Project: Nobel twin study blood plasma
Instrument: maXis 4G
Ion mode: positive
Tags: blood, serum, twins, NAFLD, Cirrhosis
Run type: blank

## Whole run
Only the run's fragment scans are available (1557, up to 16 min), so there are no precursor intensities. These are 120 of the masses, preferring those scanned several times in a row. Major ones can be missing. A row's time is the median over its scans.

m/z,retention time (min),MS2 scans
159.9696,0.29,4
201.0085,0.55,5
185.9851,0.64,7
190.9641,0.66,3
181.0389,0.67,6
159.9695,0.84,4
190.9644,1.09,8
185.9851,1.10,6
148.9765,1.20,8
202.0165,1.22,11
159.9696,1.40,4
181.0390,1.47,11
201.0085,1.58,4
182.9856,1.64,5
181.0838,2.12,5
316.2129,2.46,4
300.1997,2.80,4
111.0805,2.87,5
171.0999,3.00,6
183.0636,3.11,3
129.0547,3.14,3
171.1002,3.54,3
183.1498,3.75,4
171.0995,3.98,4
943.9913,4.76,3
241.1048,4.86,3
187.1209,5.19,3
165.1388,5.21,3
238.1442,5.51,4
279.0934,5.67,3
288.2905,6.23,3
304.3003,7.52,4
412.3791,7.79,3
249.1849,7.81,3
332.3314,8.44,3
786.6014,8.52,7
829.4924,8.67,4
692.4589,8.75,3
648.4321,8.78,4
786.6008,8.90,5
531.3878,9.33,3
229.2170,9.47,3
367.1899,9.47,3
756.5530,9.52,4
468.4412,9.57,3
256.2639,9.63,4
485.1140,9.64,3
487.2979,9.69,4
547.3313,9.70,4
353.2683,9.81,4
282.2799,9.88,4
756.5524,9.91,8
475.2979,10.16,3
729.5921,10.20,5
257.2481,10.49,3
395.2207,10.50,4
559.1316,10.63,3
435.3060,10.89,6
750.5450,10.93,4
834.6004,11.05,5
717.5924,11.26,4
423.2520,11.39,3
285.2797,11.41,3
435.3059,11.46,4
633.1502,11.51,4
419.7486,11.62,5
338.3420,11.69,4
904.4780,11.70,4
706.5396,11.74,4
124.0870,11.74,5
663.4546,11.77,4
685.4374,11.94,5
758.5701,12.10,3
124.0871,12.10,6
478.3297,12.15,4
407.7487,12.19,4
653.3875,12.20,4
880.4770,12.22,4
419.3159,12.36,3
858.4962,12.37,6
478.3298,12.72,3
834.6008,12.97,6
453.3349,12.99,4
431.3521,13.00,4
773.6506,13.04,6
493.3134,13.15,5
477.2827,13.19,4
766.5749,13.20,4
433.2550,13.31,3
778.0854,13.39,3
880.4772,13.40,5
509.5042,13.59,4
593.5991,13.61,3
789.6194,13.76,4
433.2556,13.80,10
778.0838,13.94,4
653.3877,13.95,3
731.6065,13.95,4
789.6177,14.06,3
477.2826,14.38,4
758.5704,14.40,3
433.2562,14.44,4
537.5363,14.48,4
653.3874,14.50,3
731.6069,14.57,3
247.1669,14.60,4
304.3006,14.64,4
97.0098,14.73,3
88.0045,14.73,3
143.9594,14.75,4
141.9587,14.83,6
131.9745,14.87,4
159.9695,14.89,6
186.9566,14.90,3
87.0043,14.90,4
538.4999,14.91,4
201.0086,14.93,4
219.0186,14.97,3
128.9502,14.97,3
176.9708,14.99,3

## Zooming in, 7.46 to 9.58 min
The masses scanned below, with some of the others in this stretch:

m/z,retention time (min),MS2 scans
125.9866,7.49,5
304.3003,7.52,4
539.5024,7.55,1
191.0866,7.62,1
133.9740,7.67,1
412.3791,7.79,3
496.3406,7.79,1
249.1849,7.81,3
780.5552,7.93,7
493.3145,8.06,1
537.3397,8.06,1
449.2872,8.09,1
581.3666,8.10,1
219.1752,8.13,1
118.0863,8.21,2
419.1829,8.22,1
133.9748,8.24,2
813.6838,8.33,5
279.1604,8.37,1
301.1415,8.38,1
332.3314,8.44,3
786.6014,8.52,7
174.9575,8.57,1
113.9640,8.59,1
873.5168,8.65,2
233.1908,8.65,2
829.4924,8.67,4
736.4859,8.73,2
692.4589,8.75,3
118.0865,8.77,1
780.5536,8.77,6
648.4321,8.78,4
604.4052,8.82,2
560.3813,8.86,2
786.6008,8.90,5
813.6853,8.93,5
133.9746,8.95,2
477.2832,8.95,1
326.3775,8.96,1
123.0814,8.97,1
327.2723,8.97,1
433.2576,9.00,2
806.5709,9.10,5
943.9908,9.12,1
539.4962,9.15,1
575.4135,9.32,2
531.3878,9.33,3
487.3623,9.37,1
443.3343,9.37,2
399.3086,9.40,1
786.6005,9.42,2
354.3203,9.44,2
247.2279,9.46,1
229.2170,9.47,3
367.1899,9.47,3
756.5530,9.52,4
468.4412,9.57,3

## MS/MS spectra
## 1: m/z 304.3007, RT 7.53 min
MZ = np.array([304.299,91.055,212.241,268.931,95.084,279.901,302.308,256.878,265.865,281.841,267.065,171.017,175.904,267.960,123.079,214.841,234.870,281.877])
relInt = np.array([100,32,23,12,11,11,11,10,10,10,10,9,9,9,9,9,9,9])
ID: Ion formula probably C21H38N+.

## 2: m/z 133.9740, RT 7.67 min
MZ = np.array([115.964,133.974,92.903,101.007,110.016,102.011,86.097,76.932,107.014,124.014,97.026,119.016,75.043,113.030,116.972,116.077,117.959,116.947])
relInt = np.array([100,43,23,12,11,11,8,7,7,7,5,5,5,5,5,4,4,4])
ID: Losses from the precursor: H2O to 115.964. No confident formula. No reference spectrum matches.

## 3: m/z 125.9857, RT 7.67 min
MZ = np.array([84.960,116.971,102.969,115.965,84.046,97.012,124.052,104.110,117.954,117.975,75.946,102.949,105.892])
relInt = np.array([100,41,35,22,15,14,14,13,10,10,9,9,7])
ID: Likely inorganic or metal-containing ion. Estimated probability 0.80.

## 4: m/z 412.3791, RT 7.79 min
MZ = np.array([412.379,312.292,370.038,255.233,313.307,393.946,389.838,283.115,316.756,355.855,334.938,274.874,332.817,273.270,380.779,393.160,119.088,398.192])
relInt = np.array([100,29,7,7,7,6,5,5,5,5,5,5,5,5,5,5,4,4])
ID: Ion formula C25H50NO3+; adduct and structure open. A better scan would help confirm this.

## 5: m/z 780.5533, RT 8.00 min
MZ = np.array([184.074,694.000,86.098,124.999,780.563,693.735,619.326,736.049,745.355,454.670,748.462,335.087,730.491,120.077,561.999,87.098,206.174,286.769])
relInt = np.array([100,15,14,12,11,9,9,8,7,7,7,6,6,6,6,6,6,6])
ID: phosphatidylcholine; PC 36:5; C44H78NO8P; [M+H]+.

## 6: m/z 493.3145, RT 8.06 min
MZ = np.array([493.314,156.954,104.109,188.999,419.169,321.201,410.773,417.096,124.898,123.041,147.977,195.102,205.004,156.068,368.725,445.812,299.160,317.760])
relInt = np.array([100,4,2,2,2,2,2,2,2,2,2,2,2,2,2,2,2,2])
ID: Ion formula probably C26H46NaO7+. This ion alone may not settle the call.

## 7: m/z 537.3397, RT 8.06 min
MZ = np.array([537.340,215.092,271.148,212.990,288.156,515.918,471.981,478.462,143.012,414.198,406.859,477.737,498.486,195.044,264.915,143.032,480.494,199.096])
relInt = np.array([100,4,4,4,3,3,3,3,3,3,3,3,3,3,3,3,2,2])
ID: Peaks explained: 271.148 C21H19+, 215.092 C10H15O5+, 199.096 C10H15O4+, 195.044 C13H7O2+, 143.032 C4H8NaO4+. Ion formula probably C28H50NaO8+.

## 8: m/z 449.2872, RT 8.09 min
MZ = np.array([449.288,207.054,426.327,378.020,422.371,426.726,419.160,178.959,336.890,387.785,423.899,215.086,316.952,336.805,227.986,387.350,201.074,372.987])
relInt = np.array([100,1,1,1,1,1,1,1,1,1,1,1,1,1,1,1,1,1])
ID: Ion formula probably C24H42NaO6+. This ion alone may not settle the call.

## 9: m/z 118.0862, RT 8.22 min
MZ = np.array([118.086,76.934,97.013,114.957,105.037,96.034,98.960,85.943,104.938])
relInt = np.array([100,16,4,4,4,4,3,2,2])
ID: Ion formula C5H12NO2+; adduct and structure open.

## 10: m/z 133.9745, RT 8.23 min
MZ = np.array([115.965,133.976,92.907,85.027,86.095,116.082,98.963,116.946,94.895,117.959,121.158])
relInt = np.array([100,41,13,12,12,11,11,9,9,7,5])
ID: Likely inorganic or metal-containing ion. Estimated probability 0.65.

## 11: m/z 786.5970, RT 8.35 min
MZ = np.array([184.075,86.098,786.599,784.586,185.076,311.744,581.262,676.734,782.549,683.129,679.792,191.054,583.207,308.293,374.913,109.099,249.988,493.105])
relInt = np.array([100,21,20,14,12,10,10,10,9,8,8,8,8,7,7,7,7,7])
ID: Level 3: PC 36:2 | C44H84NO8P | [M+H]+.

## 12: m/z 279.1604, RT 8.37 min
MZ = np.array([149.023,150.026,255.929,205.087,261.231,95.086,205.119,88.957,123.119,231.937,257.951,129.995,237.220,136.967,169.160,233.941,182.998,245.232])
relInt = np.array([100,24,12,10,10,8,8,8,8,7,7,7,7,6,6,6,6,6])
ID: Fragments: 205.087 C12H13O3+, 149.023 C8H5O3+, 95.086 C7H11+. Ion formula probably C16H23O4+. Estimated probability 0.66. Class: Benzene and substituted derivatives.
Ranked candidates for C16H22O4 [M+H]+:
  24% Dibutyl phthalate, CCCCOC(=O)c1ccccc1C(=O)OCCCC
  3% Butyl isobutyl phthalate, CCCCOC(=O)c1ccccc1C(=O)OCC(C)C
  73% none of these

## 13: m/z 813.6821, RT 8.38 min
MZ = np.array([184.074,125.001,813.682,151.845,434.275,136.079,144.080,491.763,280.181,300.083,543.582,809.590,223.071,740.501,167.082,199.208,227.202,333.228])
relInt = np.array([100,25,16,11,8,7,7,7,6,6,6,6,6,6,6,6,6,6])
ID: SM 42:2;O2, C47H93N2O6P, [M+H]+; sphingomyelin by its class-specific fragments.

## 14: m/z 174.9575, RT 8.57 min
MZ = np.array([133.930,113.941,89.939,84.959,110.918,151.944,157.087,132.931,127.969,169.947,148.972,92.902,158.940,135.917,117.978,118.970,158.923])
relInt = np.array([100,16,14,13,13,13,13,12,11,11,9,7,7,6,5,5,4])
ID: Likely inorganic or metal-containing ion. Estimated probability 0.65.

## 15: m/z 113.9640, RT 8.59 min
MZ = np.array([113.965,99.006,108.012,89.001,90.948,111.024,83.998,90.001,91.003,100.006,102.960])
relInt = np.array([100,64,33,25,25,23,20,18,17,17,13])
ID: Reads as iron adduct ion (FeC2H4NO+). A better scan would help confirm this. Estimated probability 0.95.

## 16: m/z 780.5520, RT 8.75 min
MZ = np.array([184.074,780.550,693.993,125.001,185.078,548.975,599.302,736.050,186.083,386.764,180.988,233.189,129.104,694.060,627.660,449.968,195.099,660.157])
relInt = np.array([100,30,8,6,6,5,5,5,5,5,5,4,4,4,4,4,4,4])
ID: Fragments: 233.189 C16H25O+, 184.074 C5H15NO4P+. Fragments are those of a phosphatidylcholine. Mass fits PC 36:5, C44H78NO8P, as [M+H]+.

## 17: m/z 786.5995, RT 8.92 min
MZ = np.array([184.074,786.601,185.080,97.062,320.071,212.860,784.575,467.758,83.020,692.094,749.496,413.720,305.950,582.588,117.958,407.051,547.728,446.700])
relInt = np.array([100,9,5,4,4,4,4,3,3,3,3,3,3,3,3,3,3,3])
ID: Peaks explained: 185.080 C9H13O4+, 184.074 C5H15NO4P+. Lipid: PC 36:2 (C44H84NO8P, [M+H]+). Sum composition; the individual chains are not resolved.

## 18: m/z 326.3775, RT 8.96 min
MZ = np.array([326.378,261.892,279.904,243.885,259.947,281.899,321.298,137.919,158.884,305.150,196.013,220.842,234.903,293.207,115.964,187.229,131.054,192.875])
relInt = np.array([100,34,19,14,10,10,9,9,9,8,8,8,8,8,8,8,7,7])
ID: Ion formula probably C22H48N+. A better scan would help confirm this.

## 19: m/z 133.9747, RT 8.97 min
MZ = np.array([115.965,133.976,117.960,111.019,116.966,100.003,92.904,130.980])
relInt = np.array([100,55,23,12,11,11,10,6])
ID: Likely inorganic or metal-containing ion. Estimated probability 0.80.

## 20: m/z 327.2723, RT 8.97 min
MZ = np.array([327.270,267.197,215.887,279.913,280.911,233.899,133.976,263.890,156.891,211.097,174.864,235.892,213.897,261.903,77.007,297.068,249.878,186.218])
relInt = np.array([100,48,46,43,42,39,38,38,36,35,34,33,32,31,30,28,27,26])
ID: Ion formula probably C19H36NO3+. What was isolated is the M+1 isotope of that ion.

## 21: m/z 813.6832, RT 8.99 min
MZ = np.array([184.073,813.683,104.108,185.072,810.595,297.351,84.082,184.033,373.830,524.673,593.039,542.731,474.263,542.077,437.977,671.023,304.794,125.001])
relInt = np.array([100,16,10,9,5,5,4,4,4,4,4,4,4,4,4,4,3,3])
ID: Fragment formulas: 297.351 C21H45+, 184.073 C5H15NO4P+, 104.108 C5H14NO+. Lipid: SM 42:2;O2 (C47H93N2O6P, [M+H]+).

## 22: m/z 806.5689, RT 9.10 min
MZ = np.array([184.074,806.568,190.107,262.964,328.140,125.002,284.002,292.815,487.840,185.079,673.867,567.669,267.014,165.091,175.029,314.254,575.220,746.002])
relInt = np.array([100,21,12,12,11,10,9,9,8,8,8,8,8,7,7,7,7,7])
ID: Fragments: 190.107 C8H16NO4+, 184.074 C5H15NO4P+, 165.091 C10H13O2+. Level 3: PC 38:6 | C46H80NO8P | [M+H]+. Sum composition; the individual chains are not resolved.

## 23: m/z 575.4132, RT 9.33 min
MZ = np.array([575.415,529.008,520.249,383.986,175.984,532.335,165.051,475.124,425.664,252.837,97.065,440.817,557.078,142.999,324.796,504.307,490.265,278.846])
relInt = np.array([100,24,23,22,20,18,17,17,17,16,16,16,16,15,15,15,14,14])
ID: Ion formula probably C29H60NaO9+. This ion alone may not settle the call. Some main peaks are unassigned, so the spectrum may be mixed.

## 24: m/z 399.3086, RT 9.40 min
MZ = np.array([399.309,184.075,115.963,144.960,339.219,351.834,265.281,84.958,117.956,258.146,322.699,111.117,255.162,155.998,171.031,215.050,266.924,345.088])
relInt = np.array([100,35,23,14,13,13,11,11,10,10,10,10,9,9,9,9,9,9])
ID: No confident formula. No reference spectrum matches.

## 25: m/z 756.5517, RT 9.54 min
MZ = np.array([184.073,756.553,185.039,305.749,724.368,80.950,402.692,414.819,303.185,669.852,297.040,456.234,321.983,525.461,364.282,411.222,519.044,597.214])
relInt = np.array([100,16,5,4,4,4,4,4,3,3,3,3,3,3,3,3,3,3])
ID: PC 34:3, C42H78NO8P, [M+H]+; phosphatidylcholine by its class-specific fragments. Sum composition; the individual chains are not resolved.

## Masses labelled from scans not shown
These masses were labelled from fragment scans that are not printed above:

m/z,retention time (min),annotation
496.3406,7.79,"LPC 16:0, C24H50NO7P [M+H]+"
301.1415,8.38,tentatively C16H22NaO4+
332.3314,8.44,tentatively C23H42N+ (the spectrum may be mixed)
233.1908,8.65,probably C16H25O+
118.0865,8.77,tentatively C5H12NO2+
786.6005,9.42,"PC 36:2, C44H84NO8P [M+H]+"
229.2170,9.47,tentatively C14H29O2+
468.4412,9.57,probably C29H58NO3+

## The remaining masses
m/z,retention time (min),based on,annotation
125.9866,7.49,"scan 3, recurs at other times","probably an inorganic or metal-containing ion (perhaps background, or a peak's tail)"
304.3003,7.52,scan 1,tentatively C21H38N+
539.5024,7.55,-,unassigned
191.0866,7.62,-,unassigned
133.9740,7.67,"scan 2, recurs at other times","unassigned (perhaps background, or a peak's tail)"
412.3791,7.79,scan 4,probably C25H50NO3+
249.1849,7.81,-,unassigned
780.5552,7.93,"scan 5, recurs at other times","PC 36:5, C44H78NO8P [M+H]+ (perhaps background, or a peak's tail)"
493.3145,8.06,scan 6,tentatively C26H46NaO7+
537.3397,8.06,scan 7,tentatively C28H50NaO8+
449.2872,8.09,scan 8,tentatively C24H42NaO6+
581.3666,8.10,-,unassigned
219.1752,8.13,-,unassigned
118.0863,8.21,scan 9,probably C5H12NO2+
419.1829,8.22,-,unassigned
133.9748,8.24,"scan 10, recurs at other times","probably an inorganic or metal-containing ion (perhaps background, or a peak's tail)"
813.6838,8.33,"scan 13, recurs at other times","SM 42:2;O2, C47H93N2O6P [M+H]+ (perhaps background, or a peak's tail)"
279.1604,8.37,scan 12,tentatively C16H23O4+
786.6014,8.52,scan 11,"PC 36:2, C44H84NO8P [M+H]+"
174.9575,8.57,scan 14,probably an inorganic or metal-containing ion
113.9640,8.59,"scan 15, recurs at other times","probably an iron adduct ion (perhaps background, or a peak's tail)"
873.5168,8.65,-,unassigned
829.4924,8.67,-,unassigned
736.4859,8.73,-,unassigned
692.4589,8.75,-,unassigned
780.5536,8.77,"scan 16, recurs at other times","PC 36:5, C44H78NO8P [M+H]+ (perhaps background, or a peak's tail)"
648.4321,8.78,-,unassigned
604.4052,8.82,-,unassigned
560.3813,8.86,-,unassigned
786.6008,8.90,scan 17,"PC 36:2, C44H84NO8P [M+H]+"
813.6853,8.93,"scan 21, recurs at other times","SM 42:2;O2, C47H93N2O6P [M+H]+ (perhaps background, or a peak's tail)"
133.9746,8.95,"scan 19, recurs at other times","probably an inorganic or metal-containing ion (perhaps background, or a peak's tail)"
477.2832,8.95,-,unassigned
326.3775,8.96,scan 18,tentatively C22H48N+
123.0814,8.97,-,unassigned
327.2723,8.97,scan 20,perhaps an isotope peak of C19H36NO3+
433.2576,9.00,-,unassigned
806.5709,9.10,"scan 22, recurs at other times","PC 38:6, C46H80NO8P [M+H]+ (perhaps background, or a peak's tail)"
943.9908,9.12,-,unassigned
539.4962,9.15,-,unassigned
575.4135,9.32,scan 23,tentatively C29H60NaO9+ (the spectrum may be mixed)
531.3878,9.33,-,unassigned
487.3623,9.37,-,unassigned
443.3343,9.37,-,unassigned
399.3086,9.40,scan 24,unassigned
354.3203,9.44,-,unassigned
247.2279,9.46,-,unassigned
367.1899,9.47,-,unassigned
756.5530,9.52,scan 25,"PC 34:3, C42H78NO8P [M+H]+"